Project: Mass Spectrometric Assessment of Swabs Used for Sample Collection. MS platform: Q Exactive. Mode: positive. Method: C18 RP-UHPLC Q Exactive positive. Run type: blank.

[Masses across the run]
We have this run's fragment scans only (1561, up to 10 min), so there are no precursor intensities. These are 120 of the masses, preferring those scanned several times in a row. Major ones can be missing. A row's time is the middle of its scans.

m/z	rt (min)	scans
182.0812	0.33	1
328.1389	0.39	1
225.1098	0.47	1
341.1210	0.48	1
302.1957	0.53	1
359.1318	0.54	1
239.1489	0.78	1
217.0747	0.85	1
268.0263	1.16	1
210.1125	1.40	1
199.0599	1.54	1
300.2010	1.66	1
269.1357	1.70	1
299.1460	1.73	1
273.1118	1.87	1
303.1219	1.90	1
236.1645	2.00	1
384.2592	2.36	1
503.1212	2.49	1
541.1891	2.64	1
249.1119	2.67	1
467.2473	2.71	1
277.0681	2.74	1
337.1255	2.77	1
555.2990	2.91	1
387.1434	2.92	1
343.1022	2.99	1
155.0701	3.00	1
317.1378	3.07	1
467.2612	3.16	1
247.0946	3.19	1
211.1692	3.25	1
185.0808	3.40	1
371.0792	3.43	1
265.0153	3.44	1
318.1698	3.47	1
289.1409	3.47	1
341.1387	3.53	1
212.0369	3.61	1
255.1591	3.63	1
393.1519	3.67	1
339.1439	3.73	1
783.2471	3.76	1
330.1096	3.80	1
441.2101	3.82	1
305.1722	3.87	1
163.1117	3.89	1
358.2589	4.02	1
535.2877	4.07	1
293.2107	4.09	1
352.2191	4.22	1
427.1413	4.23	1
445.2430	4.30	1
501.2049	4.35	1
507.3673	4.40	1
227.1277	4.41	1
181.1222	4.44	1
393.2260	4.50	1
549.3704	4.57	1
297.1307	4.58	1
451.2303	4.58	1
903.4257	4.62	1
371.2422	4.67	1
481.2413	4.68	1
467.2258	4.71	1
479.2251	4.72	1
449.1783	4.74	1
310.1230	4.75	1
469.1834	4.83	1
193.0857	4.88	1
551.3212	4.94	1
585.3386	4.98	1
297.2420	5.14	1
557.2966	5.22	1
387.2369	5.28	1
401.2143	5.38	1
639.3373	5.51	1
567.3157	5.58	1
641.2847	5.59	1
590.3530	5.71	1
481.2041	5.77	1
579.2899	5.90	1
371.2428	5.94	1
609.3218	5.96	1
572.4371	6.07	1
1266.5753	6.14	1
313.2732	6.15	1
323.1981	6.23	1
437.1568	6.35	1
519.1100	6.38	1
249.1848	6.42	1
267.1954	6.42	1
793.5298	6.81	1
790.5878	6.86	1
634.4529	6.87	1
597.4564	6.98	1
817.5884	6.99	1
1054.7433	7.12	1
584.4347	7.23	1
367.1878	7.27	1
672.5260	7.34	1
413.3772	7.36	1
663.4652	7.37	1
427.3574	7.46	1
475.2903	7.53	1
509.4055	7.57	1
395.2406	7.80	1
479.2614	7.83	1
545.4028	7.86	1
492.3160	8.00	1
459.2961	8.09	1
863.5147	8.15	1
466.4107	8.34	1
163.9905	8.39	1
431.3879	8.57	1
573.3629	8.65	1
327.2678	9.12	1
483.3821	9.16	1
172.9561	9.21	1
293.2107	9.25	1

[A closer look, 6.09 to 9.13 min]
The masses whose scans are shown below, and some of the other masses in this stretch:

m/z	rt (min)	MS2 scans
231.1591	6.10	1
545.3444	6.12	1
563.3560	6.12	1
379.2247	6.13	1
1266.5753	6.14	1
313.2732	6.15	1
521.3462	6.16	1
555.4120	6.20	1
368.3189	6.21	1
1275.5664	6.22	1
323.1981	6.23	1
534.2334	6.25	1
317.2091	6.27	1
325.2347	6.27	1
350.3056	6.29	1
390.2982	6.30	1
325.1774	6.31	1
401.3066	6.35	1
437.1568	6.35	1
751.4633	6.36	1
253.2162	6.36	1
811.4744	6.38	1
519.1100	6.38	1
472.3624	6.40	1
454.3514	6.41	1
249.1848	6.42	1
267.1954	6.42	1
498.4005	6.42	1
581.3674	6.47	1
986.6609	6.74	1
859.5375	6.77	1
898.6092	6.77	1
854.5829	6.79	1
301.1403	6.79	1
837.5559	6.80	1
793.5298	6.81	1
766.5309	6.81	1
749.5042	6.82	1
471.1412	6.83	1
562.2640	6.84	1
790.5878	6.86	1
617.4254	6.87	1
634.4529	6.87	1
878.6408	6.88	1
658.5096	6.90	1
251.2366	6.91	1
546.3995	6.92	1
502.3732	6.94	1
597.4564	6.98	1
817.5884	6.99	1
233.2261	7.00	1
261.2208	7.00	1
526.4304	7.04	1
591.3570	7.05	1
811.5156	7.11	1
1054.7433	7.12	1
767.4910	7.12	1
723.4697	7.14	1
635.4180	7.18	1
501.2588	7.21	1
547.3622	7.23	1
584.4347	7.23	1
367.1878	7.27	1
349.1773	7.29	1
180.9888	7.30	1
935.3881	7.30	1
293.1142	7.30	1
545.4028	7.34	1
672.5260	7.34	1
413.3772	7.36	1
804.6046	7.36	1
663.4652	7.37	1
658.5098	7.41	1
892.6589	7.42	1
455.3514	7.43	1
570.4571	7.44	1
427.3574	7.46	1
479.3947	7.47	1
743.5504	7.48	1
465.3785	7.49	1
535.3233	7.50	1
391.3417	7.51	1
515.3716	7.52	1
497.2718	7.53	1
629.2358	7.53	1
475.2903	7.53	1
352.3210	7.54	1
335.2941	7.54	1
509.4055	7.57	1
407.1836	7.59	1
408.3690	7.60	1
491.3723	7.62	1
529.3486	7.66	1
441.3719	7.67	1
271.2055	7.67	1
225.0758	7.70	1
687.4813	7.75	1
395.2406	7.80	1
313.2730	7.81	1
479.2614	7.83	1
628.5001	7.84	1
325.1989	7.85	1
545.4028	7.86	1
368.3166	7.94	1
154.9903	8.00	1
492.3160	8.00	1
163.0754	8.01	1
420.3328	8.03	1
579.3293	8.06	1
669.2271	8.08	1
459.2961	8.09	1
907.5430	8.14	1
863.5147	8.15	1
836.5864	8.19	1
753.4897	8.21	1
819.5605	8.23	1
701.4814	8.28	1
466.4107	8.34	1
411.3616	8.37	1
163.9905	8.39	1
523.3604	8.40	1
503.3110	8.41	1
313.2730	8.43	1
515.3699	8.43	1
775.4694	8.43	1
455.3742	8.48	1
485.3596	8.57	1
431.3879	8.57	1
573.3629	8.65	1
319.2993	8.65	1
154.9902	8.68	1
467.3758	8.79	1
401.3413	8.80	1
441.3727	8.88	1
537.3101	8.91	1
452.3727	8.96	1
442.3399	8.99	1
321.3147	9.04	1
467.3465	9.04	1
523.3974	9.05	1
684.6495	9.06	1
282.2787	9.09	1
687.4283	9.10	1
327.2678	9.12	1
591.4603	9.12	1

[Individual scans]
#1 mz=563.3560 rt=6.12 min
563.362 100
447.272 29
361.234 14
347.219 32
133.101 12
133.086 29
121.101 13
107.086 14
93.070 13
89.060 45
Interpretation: Fragments with one fitting formula: 133.101 C10H13+, 133.086 C6H13O3+, 121.101 C9H13+, 107.086 C8H11+, 93.070 C7H9+, 89.060 C4H9O2+. Ranked ion formulas (unconfirmed): C30H52NaO8+, score 0.14. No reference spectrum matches.

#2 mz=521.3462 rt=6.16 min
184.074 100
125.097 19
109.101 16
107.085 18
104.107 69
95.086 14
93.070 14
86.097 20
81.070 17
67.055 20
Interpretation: Fragments with one fitting formula: 125.097 C8H13O+, 109.101 C8H13+, 107.085 C8H11+, 104.107 C5H14NO+, 95.086 C7H11+, 93.070 C7H9+, 86.097 C5H12N+, 81.070 C6H9+, 67.055 C5H7+. No confident formula. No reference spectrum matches.

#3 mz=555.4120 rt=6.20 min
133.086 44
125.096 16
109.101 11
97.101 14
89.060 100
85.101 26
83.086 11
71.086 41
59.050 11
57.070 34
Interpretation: Ion C28H59O10+, likely [M+H]+ of C28H58O10; structure open. (p = 0.93).
Peak assignments:
  57.070 C4H9+
  59.050 C3H7O+
  71.086 C5H11+
  83.086 C6H11+
  85.101 C6H13+
  89.060 C4H9O2+
  97.101 C7H13+
  109.101 C8H13+
  125.096 C8H13O+
  133.086 C6H13O3+
Chance of each structure for C28H58O10 [M+H]+:
  CCCCCCCCCCOCCOCCOCCOCCOCCOCCOCCOCCOCCO, p=52%
  CC(C)CCCCCCCOCCOCCOCCOCCOCCOCCOCCOCCOCCO, p=6%
  other, p=42%

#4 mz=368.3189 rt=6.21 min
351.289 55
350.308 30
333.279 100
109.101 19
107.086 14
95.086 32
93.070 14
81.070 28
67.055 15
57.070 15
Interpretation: Precursor loses H2O to 350.308. Fragments with one fitting formula: 109.101 C8H13+, 107.086 C8H11+, 95.086 C7H11+, 93.070 C7H9+, 81.070 C6H9+, 67.055 C5H7+, 57.070 C4H9+. No confident formula. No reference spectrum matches.

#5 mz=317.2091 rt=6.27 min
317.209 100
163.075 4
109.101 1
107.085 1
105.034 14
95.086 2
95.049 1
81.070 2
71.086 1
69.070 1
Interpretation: Composition C18H30NaO3+; not identified further. Another ion of the same compound would help confirm this. (p = 0.93).
Peak assignments:
  69.070 C5H9+
  71.086 C5H11+
  81.070 C6H9+
  95.049 C6H7O+
  95.086 C7H11+
  105.034 C7H5O+
  107.085 C8H11+
  109.101 C8H13+
  163.075 C10H11O2+
  317.209 C18H30NaO3+ precursor

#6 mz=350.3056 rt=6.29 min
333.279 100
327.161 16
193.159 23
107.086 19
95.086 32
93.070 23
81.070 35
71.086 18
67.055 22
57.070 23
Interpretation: Composition C22H40NO2+; not identified further. (p = 1.00).
Peak assignments:
  57.070 C4H9+
  67.055 C5H7+
  71.086 C5H11+
  81.070 C6H9+
  93.070 C7H9+
  95.086 C7H11+
  107.086 C8H11+
  193.159 C13H21O+ (C9H19NO lost)
  333.279 C22H37O2+ (NH3 lost)

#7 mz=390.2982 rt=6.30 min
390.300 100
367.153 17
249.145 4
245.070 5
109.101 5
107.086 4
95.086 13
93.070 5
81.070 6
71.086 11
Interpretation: Fragments with one fitting formula: 109.101 C8H13+, 107.086 C8H11+, 95.086 C7H11+, 93.070 C7H9+, 81.070 C6H9+, 71.086 C5H11+. No confident formula. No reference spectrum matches.

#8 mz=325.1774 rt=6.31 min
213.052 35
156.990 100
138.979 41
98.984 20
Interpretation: Ion C14H30O6P+, likely [M+H]+ of C14H29O6P; structure open. (p = 0.90). Likely class: Organic phosphonic acids and derivatives.
Peak assignments:
  98.984 H4O4P+
  138.979 C2H4O5P+ (C12H26O lost)
  156.990 C2H6O6P+ (C12H24 lost)
  213.052 C6H14O6P+ (C8H16 lost)

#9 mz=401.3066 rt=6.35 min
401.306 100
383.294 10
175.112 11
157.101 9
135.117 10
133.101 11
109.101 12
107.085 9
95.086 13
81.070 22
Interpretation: Composition C26H41O3+; not identified further. (p = 0.99).
Peak assignments:
  81.070 C6H9+
  95.086 C7H11+
  107.085 C8H11+
  109.101 C8H13+
  133.101 C10H13+
  135.117 C10H15+
  157.101 C12H13+
  175.112 C12H15O+
  383.294 C26H39O2+ (H2O lost)
  401.306 C26H41O3+ precursor

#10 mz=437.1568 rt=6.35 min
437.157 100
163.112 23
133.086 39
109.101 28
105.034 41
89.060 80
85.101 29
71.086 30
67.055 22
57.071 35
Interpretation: Ion C23H26NaO7+, likely [M+Na]+ of C23H26O7; structure open. (p = 0.91).
Peak assignments:
  57.071 C4H9+
  67.055 C5H7+
  71.086 C5H11+
  85.101 C6H13+
  89.060 C4H9O2+
  105.034 C7H5O+
  109.101 C8H13+
  133.086 C6H13O3+
  163.112 C11H15O+
  437.157 C23H26NaO7+ precursor

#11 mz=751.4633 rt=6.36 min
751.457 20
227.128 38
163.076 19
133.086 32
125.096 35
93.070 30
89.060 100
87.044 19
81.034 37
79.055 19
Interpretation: Best ion formula, uncertain: C41H67O12+. (p = 0.52).
Peak assignments:
  79.055 C6H7+
  81.034 C5H5O+
  87.044 C4H7O2+
  93.070 C7H9+
  125.096 C8H13O+
  163.076 C10H11O2+
  227.128 C12H19O4+
  751.457 C41H67O12+ precursor

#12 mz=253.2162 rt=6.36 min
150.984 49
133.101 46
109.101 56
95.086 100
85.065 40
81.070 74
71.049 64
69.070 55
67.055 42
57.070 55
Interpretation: Composition C16H29O2+; not identified further. (p = 1.00). Likely class: Fatty Acyls.
Peak assignments:
  57.070 C4H9+ (C12H20O2 lost)
  67.055 C5H7+ (C11H22O2 lost)
  69.070 C5H9+ (C11H20O2 lost)
  71.049 C4H7O+ (C12H22O lost)
  81.070 C6H9+ (C10H20O2 lost)
  85.065 C5H9O+ (C11H20O lost)
  95.086 C7H11+ (C9H18O2 lost)
  109.101 C8H13+ (C8H16O2 lost)
  133.101 C10H13+

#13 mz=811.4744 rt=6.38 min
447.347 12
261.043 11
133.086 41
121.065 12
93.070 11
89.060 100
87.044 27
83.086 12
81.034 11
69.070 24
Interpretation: Fragments with one fitting formula: 133.086 C6H13O3+, 121.065 C8H9O+, 93.070 C7H9+, 89.060 C4H9O2+, 87.044 C4H7O2+, 83.086 C6H11+, 81.034 C5H5O+, 69.070 C5H9+. No confident formula. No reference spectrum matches.

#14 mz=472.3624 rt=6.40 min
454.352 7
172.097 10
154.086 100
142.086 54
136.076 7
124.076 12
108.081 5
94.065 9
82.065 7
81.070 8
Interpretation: A weak lead: Cer 26:2;O5, C26H49NO6, [M+H]+. (p = 0.58).
Peak assignments:
  81.070 C6H9+
  82.065 C5H8N+
  94.065 C6H8N+
  108.081 C7H10N+
  124.076 C7H10NO+
  136.076 C8H10NO+
  142.086 C7H12NO2+
  154.086 C8H12NO2+
  172.097 C8H14NO3+
  454.352 C26H48NO5+ (H2O lost)

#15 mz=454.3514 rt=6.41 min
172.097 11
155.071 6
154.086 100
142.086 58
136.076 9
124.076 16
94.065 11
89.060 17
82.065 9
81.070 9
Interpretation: Appears at about the same time as scan 14, and together they fit one molecule, C26H49NO6, as [M+H]+ there and [M+H-H2O]+ here. That would make the ion C26H48NO5+.
Peak assignments:
  81.070 C6H9+
  82.065 C5H8N+
  94.065 C6H8N+
  124.076 C7H10NO+
  136.076 C8H10NO+
  142.086 C7H12NO2+
  154.086 C8H12NO2+
  155.071 C8H11O3+
  172.097 C8H14NO3+

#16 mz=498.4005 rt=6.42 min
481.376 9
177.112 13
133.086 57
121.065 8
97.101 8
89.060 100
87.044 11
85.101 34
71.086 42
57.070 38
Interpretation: Ion C25H56NO8+, likely [M+NH4]+ of C25H52O8; structure open. (p = 0.98). Likely class: Organooxygen compounds.
Peak assignments:
  57.070 C4H9+
  71.086 C5H11+
  85.101 C6H13+
  87.044 C4H7O2+
  89.060 C4H9O2+
  97.101 C7H13+
  121.065 C8H9O+
  133.086 C6H13O3+
  177.112 C8H17O4+
Chance of each structure for C25H52O8 [M+NH4]+:
  CCCCCCCCCCCOCCOCCOCCOCCOCCOCCOCCO, p=47%
  other, p=53%

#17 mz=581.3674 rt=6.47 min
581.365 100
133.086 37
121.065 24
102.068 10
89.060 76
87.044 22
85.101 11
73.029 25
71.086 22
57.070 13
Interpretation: Ranked ion formulas (unconfirmed): C32H53O9+, score 0.81. Assuming C32H53O9+: fragment formulas: 121.065 C8H9O+, 87.044 C4H7O2+, 85.101 C6H13+, 73.029 C3H5O2+, 71.086 C5H11+, 57.070 C4H9+. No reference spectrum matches.

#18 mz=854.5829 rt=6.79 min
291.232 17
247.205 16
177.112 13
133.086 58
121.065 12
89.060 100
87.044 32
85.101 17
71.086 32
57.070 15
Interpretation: Tentatively CCCCCCCCCc1ccc(OCCOCCOCCOCCOCCOCCOCCOCCOCCOCCOCCOCCOCCOCCO)cc1 or a related isomer (C43H80O15, [M+NH4]+). (p = 0.52). Likely class: Phenol ethers.
Peak assignments:
  57.070 C4H9+
  71.086 C5H11+
  85.101 C6H13+
  87.044 C4H7O2+
  89.060 C4H9O2+
  121.065 C8H9O+
  133.086 C6H13O3+
  177.112 C8H17O4+
  247.205 C17H27O+
  291.232 C19H31O2+
Chance of each structure for C43H80O15 [M+NH4]+:
  CCCCCCCCCc1ccc(OCCOCCOCCOCCOCCOCCOCCOCCOCCOCCOCCOCCOCCOCCO)cc1, p=33%
  CCC(C)CCC(CC)c1ccc(OCCOCCOCCOCCOCCOCCOCCOCCOCCOCCOCCOCCOCCOCCO)cc1, p=6%
  CCCCCCC(C)(C)c1ccc(OCCOCCOCCOCCOCCOCCOCCOCCOCCOCCOCCOCCOCCOCCO)cc1, p=4%
  other, p=57%

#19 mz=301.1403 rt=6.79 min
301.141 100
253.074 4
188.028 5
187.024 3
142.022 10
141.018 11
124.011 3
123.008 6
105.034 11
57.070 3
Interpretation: Best ion formula, uncertain: C16H22NaO4+.

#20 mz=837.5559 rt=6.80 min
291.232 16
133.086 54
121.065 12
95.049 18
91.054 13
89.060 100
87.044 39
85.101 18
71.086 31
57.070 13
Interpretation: Elutes with scan 18, and together they fit one molecule, C43H80O15, as [M+NH4]+ there and [M+H]+ here. The ion is then C43H81O15+.
Peak assignments:
  57.070 C4H9+
  71.086 C5H11+
  85.101 C6H13+
  87.044 C4H7O2+
  89.060 C4H9O2+
  91.054 C7H7+
  95.049 C6H7O+
  121.065 C8H9O+
  133.086 C6H13O3+
  291.232 C19H31O2+

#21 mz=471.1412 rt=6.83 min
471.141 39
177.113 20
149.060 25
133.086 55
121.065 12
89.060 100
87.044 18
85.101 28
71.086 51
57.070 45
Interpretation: Fragments with one fitting formula: 133.086 C6H13O3+, 121.065 C8H9O+, 89.060 C4H9O2+, 87.044 C4H7O2+, 85.101 C6H13+, 71.086 C5H11+, 57.070 C4H9+. Ranked ion formulas (unconfirmed): C26H24NaO7+, score 0.14; C28H23O7+, score 0.09. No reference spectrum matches.

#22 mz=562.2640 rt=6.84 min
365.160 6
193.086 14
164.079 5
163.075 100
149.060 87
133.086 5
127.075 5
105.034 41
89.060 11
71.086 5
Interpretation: Ion C29H40NO10+, likely [M+NH4]+ of C29H36O10; structure open. (p = 0.90). Likely class: Benzene and substituted derivatives.
Peak assignments:
  71.086 C5H11+
  89.060 C4H9O2+
  105.034 C7H5O+
  127.075 C7H11O2+
  133.086 C6H13O3+
  149.060 C9H9O2+
  163.075 C10H11O2+
  193.086 C11H13O3+
  365.160 C19H25O7+ (C10H15NO3 lost)

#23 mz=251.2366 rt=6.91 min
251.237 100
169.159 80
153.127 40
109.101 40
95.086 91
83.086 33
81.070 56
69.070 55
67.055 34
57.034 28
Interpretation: Ion C17H31O+, likely [M+H]+ of C17H30O; structure open. (p = 0.85). Likely class: Organooxygen compounds.
Peak assignments:
  57.034 C3H5O+ (C14H26 lost)
  67.055 C5H7+ (C12H24O lost)
  69.070 C5H9+ (C12H22O lost)
  81.070 C6H9+ (C11H22O lost)
  83.086 C6H11+ (C11H20O lost)
  95.086 C7H11+ (C10H20O lost)
  109.101 C8H13+ (C9H18O lost)
  153.127 C10H17O+ (C7H14 lost)
  169.159 C11H21O+ (C6H10 lost)
  251.237 C17H31O+ precursor
Chance of each structure for C17H30O [M+H]+:
  CCCCCCCCC(=O)C=CC1CCCCC1 (in silico), p=11%
  other, p=89%

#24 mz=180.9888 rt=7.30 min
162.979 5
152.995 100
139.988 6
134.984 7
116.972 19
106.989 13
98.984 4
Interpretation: Precursor loses CO to 152.995, CH2O2 + H2O to 116.972, C2H2O3 to 106.989. Ranked ion formulas (unconfirmed): C4H6O6P+, score 0.39; C5H6ClO5+, score 0.09. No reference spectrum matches.

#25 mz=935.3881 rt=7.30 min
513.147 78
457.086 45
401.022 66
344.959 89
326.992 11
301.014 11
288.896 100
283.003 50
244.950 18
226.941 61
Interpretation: No confident formula. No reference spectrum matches.

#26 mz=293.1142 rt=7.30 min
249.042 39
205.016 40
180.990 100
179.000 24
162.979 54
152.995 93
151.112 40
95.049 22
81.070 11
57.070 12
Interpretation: Fragments with one fitting formula: 151.112 C10H15O+, 95.049 C6H7O+, 81.070 C6H9+, 57.070 C4H9+. Ranked ion formulas (unconfirmed): C12H22O6P+, score 0.23. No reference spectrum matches.

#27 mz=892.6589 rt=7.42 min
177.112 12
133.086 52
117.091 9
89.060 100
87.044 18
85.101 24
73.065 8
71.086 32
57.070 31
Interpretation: Ion C44H94NO16+, likely [M+NH4]+ of C44H90O16; structure open. (p = 0.94). Likely class: Organooxygen compounds.
Peak assignments:
  57.070 C4H9+
  71.086 C5H11+
  73.065 C4H9O+
  85.101 C6H13+
  87.044 C4H7O2+
  89.060 C4H9O2+
  117.091 C6H13O2+
  133.086 C6H13O3+
  177.112 C8H17O4+

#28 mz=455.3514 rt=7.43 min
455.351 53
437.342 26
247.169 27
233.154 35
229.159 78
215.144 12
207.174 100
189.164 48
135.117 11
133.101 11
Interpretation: Composition C30H47O3+; not identified further. (p = 1.00). Likely class: Prenol lipids.
Peak assignments:
  133.101 C10H13+
  135.117 C10H15+
  189.164 C14H21+
  207.174 C14H23O+
  215.144 C15H19O+
  229.159 C16H21O+
  233.154 C15H21O2+
  247.169 C16H23O2+
  437.342 C30H45O2+ (H2O lost)
  455.351 C30H47O3+ precursor

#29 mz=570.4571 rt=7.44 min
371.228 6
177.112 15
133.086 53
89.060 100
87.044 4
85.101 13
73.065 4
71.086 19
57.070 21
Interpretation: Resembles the [M+NH4]+ spectrum of Polidocanol (CCCCCCCCCCCCOCCOCCOCCOCCOCCOCCOCCOCCOCCO, m/z 600.4681); the precursor differs by -CH2O. Ion C29H64NO9+, neutral C29H60O9. The link is tentative.
Peak assignments:
  57.070 C4H9+
  71.086 C5H11+
  73.065 C4H9O+
  85.101 C6H13+
  87.044 C4H7O2+
  89.060 C4H9O2+
  133.086 C6H13O3+
  177.112 C8H17O4+

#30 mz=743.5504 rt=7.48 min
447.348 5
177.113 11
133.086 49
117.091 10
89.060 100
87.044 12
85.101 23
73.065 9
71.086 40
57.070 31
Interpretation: Ion C38H79O13+, likely [M+H]+ of C38H78O13; structure open. (p = 0.97). Likely class: Organooxygen compounds.
Peak assignments:
  57.070 C4H9+
  71.086 C5H11+
  73.065 C4H9O+
  85.101 C6H13+
  87.044 C4H7O2+
  89.060 C4H9O2+
  117.091 C6H13O2+
  133.086 C6H13O3+
  177.113 C8H17O4+
Chance of each structure for C38H78O13 [M+H]+:
  CCCCCCCCCCCCCCOCCOCCOCCOCCOCCOCCOCCOCCOCCOCCOCCOCCO, p=48%
  other, p=52%

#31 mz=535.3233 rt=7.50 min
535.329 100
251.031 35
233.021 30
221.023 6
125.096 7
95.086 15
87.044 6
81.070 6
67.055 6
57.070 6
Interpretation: Fragments with one fitting formula: 125.096 C8H13O+, 95.086 C7H11+, 87.044 C4H7O2+, 81.070 C6H9+, 67.055 C5H7+, 57.070 C4H9+. Ranked ion formulas (unconfirmed): C28H48NaO8+, score 0.27. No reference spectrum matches.

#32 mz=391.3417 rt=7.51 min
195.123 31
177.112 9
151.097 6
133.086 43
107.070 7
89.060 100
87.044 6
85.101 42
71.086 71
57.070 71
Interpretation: Composition C22H47O5+; not identified further. (p = 1.00). Likely class: Organooxygen compounds.
Peak assignments:
  57.070 C4H9+
  71.086 C5H11+
  85.101 C6H13+
  87.044 C4H7O2+
  107.070 C4H11O3+
  151.097 C6H15O4+
  195.123 C8H19O5+ (C14H28 lost)

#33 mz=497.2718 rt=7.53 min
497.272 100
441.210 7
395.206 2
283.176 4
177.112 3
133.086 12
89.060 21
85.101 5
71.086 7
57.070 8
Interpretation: Ion C24H42NaO9+, likely [M+Na]+ of C24H42O9; structure open. (p = 0.91).
Peak assignments:
  57.070 C4H9+
  71.086 C5H11+
  85.101 C6H13+
  89.060 C4H9O2+
  133.086 C6H13O3+
  177.112 C8H17O4+
  283.176 C12H27O7+
  441.210 C20H34NaO9+ (C4H8 lost)
  497.272 C24H42NaO9+ precursor

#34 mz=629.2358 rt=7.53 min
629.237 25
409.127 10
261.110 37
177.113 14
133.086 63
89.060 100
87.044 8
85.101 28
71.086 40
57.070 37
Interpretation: Fragments with one fitting formula: 133.086 C6H13O3+, 89.060 C4H9O2+, 87.044 C4H7O2+, 85.101 C6H13+, 71.086 C5H11+, 57.070 C4H9+. Ranked ion formulas (unconfirmed): C34H38NaO10+, score 0.21. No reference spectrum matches.

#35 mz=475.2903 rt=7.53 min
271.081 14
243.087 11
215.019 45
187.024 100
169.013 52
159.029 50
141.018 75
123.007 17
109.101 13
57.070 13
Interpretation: Appears at about the same time as scan 33, and the two masses fit one molecule, C24H42O9, as [M+Na]+ there and [M+H]+ here. The ion is then C24H43O9+.
Peak assignments:
  57.070 C4H9+
  109.101 C8H13+
  141.018 C6H5O4+
  159.029 C6H7O5+
  169.013 C7H5O5+
  187.024 C7H7O6+
  215.019 C8H7O7+
  243.087 C11H15O6+

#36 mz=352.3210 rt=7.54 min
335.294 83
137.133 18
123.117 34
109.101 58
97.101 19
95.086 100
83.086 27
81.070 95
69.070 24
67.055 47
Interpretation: A weak lead: FA 22:3, C22H38O2, [M+NH4]+. (p = 0.54).
Peak assignments:
  67.055 C5H7+
  69.070 C5H9+
  81.070 C6H9+
  83.086 C6H11+
  95.086 C7H11+
  97.101 C7H13+
  109.101 C8H13+
  123.117 C9H15+
  137.133 C10H17+
  335.294 C22H39O2+ (NH3 lost)

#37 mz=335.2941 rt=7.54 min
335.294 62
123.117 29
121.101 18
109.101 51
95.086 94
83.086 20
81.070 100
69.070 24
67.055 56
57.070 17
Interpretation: Appears at about the same time as scan 36, and the two masses fit one molecule, C22H38O2, as [M+NH4]+ there and [M+H]+ here. So this ion is probably C22H39O2+.
Peak assignments:
  57.070 C4H9+
  67.055 C5H7+
  69.070 C5H9+
  81.070 C6H9+
  83.086 C6H11+
  95.086 C7H11+
  109.101 C8H13+
  121.101 C9H13+
  123.117 C9H15+
  335.294 C22H39O2+ precursor

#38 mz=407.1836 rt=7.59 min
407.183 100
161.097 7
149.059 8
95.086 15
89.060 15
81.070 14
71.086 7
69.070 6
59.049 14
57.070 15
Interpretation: Best formula C23H28O5 as [M+Na]+; not identified further.
Peak assignments:
  57.070 C4H9+
  59.049 C3H7O+
  69.070 C5H9+
  71.086 C5H11+
  81.070 C6H9+
  95.086 C7H11+
  149.059 C9H9O2+
  161.097 C11H13O+
  407.183 C23H28NaO5+ precursor

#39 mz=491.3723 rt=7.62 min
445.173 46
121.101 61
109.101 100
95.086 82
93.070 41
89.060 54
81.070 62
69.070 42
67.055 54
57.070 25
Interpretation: Composition C30H51O5+; not identified further. (p = 0.98).
Peak assignments:
  57.070 C4H9+
  67.055 C5H7+
  69.070 C5H9+
  81.070 C6H9+
  93.070 C7H9+
  95.086 C7H11+
  109.101 C8H13+
  121.101 C9H13+

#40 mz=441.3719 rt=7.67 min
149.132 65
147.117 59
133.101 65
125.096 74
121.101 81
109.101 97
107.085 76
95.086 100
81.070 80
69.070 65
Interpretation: Composition C30H49O2+; not identified further. (p = 1.00). Likely class: Prenol lipids.
Peak assignments:
  69.070 C5H9+
  81.070 C6H9+
  95.086 C7H11+
  107.085 C8H11+
  109.101 C8H13+
  121.101 C9H13+
  125.096 C8H13O+
  133.101 C10H13+
  147.117 C11H15+
  149.132 C11H17+
Chance of each structure for C30H48O2 [M+H]+:
  allobetulone, CC1(C)CCC23CCC4(C)C(CCC5C6(C)CCC(=O)C(C)(C)C6CCC54C)C2C1OC3, p=8%
  Betulinaldehyde, C=C(C)C1CCC2(C=O)CCC3(C)C(CCC4C5(C)CCC(O)C(C)(C)C5CCC43C)C12, p=4%
  CC1(C)CCC23CCC4(C)C(CCC5C6(C)C(=O)CCC(C)(C)C6CCC54C)C2C1OC3, p=4%
  C=C(C=O)C1CCC2(C)CCC3(C)C(CCC4C5(C)CCC(O)C(C)(C)C5CCC43C)C12, p=3%
  other, p=81%

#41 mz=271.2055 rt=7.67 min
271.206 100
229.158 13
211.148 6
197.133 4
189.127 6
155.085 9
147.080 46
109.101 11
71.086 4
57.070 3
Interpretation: Ion C19H27O+, likely [M+H]+ of C19H26O; structure open. (p = 0.79).
Peak assignments:
  57.070 C4H9+
  71.086 C5H11+
  109.101 C8H13+ (C11H14O lost)
  147.080 C10H11O+ (C9H16 lost)
  155.085 C12H11+ (C7H16O lost)
  189.127 C13H17O+ (C6H10 lost)
  197.133 C15H17+ (C4H10O lost)
  211.148 C16H19+ (C3H8O lost)
  229.158 C16H21O+ (C3H6 lost)
  271.206 C19H27O+ precursor
Chance of each structure for C19H26O [M+H]+:
  CC(C)c1ccc2c(c1)C(=O)CC1C(C)CCCC21C (in silico), p=18%
  1,1,4a-trimethyl-7-propan-2-yl-3,4-dihydro-2H-fluoren-9-ol, CC(C)c1ccc2c(c1)C(O)=C1C(C)(C)CCCC12C, p=5%
  other, p=77%

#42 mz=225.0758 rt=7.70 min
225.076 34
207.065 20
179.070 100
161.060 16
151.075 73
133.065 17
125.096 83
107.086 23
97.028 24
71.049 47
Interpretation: Composition C11H13O5+; not identified further. (p = 1.00).
Peak assignments:
  71.049 C4H7O+ (C7H6O4 lost)
  97.028 C5H5O2+ (C6H8O3 lost)
  107.086 C8H11+ (C3H2O5 lost)
  125.096 C8H13O+ (C3O4 lost)
  133.065 C9H9O+ (C2H4O4 lost)
  151.075 C9H11O2+ (C2H2O3 lost)
  161.060 C10H9O2+ (CH2O2 + H2O lost)
  179.070 C10H11O3+ (CH2O2 lost)
  207.065 C11H11O4+ (H2O lost)
  225.076 C11H13O5+ precursor

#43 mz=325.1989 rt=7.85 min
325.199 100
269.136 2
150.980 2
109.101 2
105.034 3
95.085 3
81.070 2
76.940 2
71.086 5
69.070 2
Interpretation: Precursor loses C4H8 to 269.136. Fragments with one fitting formula: 109.101 C8H13+, 95.085 C7H11+, 81.070 C6H9+, 71.086 C5H11+, 69.070 C5H9+. No confident formula. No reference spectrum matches.

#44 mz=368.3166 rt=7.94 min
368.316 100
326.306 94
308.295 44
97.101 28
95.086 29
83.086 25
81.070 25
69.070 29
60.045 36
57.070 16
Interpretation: Best ion formula, uncertain: C22H42NO3+. (p = 0.81).
Peak assignments:
  57.070 C4H9+
  60.045 C2H6NO+
  69.070 C5H9+
  81.070 C6H9+
  83.086 C6H11+
  95.086 C7H11+
  97.101 C7H13+
  308.295 C20H38NO+ (C2H4O2 lost)
  326.306 C20H40NO2+ (C2H2O lost)
  368.316 C22H42NO3+ precursor

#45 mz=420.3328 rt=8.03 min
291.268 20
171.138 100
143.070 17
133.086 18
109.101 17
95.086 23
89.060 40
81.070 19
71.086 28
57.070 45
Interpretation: Best ion formula, uncertain: C22H46NO6+. Another ion of the same compound would help confirm this. (p = 0.56).
Peak assignments:
  57.070 C4H9+
  71.086 C5H11+
  81.070 C6H9+
  95.086 C7H11+
  109.101 C8H13+
  143.070 C7H11O3+
  171.138 C10H19O2+
  291.268 C20H35O+

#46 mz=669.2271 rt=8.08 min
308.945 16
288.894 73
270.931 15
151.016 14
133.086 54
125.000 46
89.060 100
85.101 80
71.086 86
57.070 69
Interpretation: Fragments with one fitting formula: 133.086 C6H13O3+, 89.060 C4H9O2+, 85.101 C6H13+, 71.086 C5H11+, 57.070 C4H9+. No confident formula. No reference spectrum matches.

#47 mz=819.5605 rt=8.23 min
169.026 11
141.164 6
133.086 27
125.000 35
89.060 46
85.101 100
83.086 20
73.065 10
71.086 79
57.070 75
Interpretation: Fragments with one fitting formula: 141.164 C10H21+, 133.086 C6H13O3+, 89.060 C4H9O2+, 85.101 C6H13+, 83.086 C6H11+, 73.065 C4H9O+, 71.086 C5H11+, 57.070 C4H9+. No confident formula. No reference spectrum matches.

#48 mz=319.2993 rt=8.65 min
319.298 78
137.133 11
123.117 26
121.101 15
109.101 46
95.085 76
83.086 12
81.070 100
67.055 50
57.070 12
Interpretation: Ranked ion formulas (unconfirmed): C22H39O+, score 0.87. Assuming C22H39O+: fragments: 137.133 C10H17+, 123.117 C9H15+, 121.101 C9H13+, 109.101 C8H13+, 95.085 C7H11+, 83.086 C6H11+, 81.070 C6H9+, 67.055 C5H7+, 57.070 C4H9+. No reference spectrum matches.

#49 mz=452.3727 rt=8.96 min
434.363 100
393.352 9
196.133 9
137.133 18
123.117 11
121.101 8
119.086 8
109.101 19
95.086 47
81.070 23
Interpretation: Best ion formula, uncertain: C27H50NO4+. A better scan would help confirm this. (p = 0.90).
Peak assignments:
  81.070 C6H9+
  95.086 C7H11+
  109.101 C8H13+
  119.086 C9H11+
  121.101 C9H13+
  123.117 C9H15+
  137.133 C10H17+
  196.133 C11H18NO2+
  434.363 C27H48NO3+ (H2O lost)

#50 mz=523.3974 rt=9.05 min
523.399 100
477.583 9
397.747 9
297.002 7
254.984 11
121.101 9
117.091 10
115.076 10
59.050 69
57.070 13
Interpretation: Fragments with one fitting formula: 121.101 C9H13+, 115.076 C6H11O2+, 59.050 C3H7O+, 57.070 C4H9+. No confident formula. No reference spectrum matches.

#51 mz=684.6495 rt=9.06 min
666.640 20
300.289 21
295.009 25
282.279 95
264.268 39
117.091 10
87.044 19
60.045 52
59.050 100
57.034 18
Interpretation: Ion C42H86NO5+, likely [M+H]+ of C42H85NO5; structure open. (p = 0.95).
Peak assignments:
  57.034 C3H5O+
  59.050 C3H7O+
  60.045 C2H6NO+
  87.044 C4H7O2+
  117.091 C6H13O2+
  264.268 C18H34N+
  282.279 C18H36NO+
  300.289 C18H38NO2+
  666.640 C42H84NO4+ (H2O lost)

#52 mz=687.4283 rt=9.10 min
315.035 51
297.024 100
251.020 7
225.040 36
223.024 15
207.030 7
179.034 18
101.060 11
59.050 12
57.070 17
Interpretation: Fragments with one fitting formula: 101.060 C5H9O2+, 59.050 C3H7O+, 57.070 C4H9+. No confident formula. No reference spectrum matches.

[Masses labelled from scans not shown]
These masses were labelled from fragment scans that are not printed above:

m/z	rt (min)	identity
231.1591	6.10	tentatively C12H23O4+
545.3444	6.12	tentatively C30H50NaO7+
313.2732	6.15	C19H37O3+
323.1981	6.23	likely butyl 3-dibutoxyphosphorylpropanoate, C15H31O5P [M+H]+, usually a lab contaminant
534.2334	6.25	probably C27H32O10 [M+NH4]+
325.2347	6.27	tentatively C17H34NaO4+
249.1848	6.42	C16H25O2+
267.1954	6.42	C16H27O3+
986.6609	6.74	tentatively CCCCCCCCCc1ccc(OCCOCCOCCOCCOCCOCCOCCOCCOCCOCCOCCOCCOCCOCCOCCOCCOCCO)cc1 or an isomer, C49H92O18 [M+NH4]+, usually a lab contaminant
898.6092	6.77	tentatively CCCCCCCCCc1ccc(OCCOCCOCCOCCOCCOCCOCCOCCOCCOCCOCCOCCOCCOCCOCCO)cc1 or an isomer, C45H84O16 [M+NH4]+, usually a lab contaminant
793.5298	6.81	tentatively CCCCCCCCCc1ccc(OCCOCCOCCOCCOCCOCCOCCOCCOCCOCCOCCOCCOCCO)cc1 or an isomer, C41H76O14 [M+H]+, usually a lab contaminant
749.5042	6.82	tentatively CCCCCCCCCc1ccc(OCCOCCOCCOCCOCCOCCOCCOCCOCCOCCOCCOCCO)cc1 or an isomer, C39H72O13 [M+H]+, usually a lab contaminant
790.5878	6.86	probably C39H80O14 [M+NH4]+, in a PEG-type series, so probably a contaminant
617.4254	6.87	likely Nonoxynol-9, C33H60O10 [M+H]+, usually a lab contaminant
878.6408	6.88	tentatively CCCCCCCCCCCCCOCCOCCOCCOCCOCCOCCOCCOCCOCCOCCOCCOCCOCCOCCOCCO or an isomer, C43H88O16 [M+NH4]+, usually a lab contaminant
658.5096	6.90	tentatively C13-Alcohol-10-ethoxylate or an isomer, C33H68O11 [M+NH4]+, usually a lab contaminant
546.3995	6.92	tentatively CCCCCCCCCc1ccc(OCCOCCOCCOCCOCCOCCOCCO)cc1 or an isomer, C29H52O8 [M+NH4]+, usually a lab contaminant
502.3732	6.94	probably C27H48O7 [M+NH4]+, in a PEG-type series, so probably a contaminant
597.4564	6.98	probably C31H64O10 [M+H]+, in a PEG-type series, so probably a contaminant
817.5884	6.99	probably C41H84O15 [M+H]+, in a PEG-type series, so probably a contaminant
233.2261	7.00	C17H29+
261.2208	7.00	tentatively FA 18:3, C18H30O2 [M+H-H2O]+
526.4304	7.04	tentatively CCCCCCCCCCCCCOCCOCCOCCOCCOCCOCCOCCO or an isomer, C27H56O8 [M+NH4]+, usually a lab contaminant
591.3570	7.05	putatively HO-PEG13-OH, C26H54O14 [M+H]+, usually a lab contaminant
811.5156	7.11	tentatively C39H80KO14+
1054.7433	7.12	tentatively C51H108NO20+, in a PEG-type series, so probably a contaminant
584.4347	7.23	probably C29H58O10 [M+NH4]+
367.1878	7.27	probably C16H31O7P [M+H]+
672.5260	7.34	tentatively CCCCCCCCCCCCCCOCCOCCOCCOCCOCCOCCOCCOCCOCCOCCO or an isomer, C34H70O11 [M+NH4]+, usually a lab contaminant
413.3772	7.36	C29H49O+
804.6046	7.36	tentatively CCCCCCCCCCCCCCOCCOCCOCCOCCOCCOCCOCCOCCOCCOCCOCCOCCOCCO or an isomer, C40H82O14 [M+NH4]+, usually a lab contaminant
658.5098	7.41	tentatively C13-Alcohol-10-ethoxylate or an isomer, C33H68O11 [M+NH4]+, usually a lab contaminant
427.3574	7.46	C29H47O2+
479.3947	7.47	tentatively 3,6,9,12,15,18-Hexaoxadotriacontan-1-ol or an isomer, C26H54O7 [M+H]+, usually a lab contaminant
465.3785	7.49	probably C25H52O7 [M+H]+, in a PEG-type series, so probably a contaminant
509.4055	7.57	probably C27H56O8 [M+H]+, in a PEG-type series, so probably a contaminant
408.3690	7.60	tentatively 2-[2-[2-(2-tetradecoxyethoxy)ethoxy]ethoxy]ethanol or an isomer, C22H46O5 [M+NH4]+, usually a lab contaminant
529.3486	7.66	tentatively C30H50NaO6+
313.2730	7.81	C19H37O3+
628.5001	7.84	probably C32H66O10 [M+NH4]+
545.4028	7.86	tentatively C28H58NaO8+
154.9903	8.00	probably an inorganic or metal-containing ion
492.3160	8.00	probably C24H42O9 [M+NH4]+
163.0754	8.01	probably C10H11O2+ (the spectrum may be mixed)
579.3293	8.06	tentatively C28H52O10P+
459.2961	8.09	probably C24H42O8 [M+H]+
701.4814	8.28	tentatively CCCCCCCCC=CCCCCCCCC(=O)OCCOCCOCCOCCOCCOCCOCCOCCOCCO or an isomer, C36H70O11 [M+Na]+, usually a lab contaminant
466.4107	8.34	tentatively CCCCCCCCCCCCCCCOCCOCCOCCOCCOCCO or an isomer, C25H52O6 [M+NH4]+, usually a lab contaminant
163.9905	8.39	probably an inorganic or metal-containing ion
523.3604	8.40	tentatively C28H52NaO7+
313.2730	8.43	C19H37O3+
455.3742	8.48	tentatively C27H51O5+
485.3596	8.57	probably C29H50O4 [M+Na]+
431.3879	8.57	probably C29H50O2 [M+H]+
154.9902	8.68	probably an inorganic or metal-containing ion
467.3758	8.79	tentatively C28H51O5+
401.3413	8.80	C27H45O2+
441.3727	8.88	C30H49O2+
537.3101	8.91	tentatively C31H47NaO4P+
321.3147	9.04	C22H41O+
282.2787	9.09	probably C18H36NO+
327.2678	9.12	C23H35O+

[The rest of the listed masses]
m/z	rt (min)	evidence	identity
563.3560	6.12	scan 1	unknown
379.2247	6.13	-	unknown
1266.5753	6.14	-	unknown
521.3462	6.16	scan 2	unknown
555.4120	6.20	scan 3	probably C28H58O10 [M+H]+, in a PEG-type series, so probably a contaminant
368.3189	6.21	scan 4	unknown
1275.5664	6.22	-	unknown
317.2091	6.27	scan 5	probably C18H30NaO3+
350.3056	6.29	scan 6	C22H40NO2+
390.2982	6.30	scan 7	unknown
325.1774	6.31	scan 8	probably C14H29O6P [M+H]+
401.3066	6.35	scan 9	C26H41O3+
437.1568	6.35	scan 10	probably C23H26O7 [M+Na]+
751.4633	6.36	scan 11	tentatively C41H67O12+
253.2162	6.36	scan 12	C16H29O2+
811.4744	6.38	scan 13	unknown
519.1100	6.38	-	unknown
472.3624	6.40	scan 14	tentatively Cer 26:2;O5, C26H49NO6 [M+H]+
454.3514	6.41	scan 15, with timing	probably [M+H-H2O]+ of the molecule that gives 472.3624 (tentatively Cer 26:2;O5)
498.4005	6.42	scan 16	probably C25H52O8 [M+NH4]+
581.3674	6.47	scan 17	unknown
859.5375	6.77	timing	probably [M+Na]+ of the molecule that gives 854.5829 (C43H80O15), usually a lab contaminant
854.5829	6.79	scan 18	tentatively CCCCCCCCCc1ccc(OCCOCCOCCOCCOCCOCCOCCOCCOCCOCCOCCOCCOCCOCCO)cc1 or an isomer, C43H80O15 [M+NH4]+, usually a lab contaminant
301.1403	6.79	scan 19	tentatively C16H22NaO4+
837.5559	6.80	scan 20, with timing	probably [M+H]+ of the molecule that gives 854.5829 (C43H80O15), usually a lab contaminant
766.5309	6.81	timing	probably [M+NH4]+ of the molecule that gives 749.5042 (C39H72O13), usually a lab contaminant
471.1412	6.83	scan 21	unknown
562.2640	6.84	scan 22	probably C29H36O10 [M+NH4]+
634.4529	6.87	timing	probably [M+NH4]+ of the molecule that gives 617.4254 (likely Nonoxynol-9), usually a lab contaminant
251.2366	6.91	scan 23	probably C17H30O [M+H]+
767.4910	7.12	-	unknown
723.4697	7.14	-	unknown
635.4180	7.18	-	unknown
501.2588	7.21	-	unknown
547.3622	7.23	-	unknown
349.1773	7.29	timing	probably [M+H-H2O]+ of the molecule that gives 367.1878 (C16H31O7P)
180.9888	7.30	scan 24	unknown
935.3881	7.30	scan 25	unknown
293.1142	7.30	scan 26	unknown
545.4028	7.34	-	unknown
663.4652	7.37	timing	probably [M+Na]+ of the molecule that gives 658.5098 (tentatively C13-Alcohol-10-ethoxylate or an isomer), usually a lab contaminant
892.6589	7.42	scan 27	probably C44H90O16 [M+NH4]+
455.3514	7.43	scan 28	C30H47O3+
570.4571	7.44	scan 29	probably C29H60O9 [M+NH4]+
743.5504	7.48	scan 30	probably C38H78O13 [M+H]+
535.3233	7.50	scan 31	unknown
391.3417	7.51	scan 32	C22H47O5+, in a PEG-type series, so probably a contaminant
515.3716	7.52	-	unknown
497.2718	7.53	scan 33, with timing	probably [M+Na]+ of the molecule that gives 475.2903 (C24H42O9)
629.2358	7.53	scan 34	unknown
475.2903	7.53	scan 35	probably C24H42O9 [M+H]+
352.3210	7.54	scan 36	tentatively FA 22:3, C22H38O2 [M+NH4]+
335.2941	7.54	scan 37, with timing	probably [M+H]+ of the molecule that gives 352.3210 (tentatively FA 22:3)
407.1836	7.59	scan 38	probably C23H28O5 [M+Na]+
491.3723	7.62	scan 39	C30H51O5+
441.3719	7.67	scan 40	C30H49O2+
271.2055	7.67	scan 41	probably C19H26O [M+H]+
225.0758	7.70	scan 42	C11H13O5+
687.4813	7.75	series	likely a PEG-type polymer or detergent, one of a series 44.026 Da apart in neutral mass
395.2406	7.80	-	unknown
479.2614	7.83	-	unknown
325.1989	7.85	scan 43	unknown
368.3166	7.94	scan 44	tentatively C22H42NO3+
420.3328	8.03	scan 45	tentatively C22H46NO6+
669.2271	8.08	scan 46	unknown
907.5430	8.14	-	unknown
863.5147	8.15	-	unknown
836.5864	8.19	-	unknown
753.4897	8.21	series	likely a PEG-type polymer or detergent, one of a series 44.026 Da apart in neutral mass
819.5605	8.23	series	likely a PEG-type polymer or detergent, one of a series 44.026 Da apart in neutral mass
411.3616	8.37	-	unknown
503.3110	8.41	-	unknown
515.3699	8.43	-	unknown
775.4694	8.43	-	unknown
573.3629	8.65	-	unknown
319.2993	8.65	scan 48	unknown
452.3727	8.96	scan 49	tentatively C27H50NO4+
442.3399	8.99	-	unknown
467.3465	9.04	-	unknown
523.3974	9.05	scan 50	unknown
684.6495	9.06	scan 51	probably C42H85NO5 [M+H]+
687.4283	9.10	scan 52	unknown
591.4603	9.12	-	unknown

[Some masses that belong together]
- At 6.40 min, 2 masses probably come from one molecule, tentatively Cer 26:2;O5 (C26H49NO6): 472.3624 [M+H]+ and 454.3514 [M+H-H2O]+.
- At 6.79 min, 3 masses probably come from one molecule, tentatively CCCCCCCCCc1ccc(OCCOCCOCCOCCOCCOCCOCCOCCOCCOCCOCCOCCOCCOCCO)cc1 or an isomer (C43H80O15), usually a lab contaminant: 854.5829 [M+NH4]+, 837.5559 [M+H]+ and 859.5375 [M+Na]+.
- At 6.82 min, 2 masses probably come from one molecule, tentatively CCCCCCCCCc1ccc(OCCOCCOCCOCCOCCOCCOCCOCCOCCOCCOCCOCCO)cc1 or an isomer (C39H72O13), usually a lab contaminant: 749.5042 [M+H]+ and 766.5309 [M+NH4]+.
- At 6.87 min, 2 masses probably come from one molecule, likely Nonoxynol-9 (C33H60O10), usually a lab contaminant: 617.4254 [M+H]+ and 634.4529 [M+NH4]+.
- At 7.27 min, 2 masses probably come from one molecule, C16H31O7P: 367.1878 [M+H]+ and 349.1773 [M+H-H2O]+.
- At 7.41 min, 2 masses probably come from one molecule, tentatively C13-Alcohol-10-ethoxylate or an isomer (C33H68O11), usually a lab contaminant: 658.5098 [M+NH4]+ and 663.4652 [M+Na]+.
- At 7.53 min, 2 masses probably come from one molecule, C24H42O9: 475.2903 [M+H]+ and 497.2718 [M+Na]+.
- At 7.54 min, 2 masses probably come from one molecule, tentatively FA 22:3 (C22H38O2): 352.3210 [M+NH4]+ and 335.2941 [M+H]+.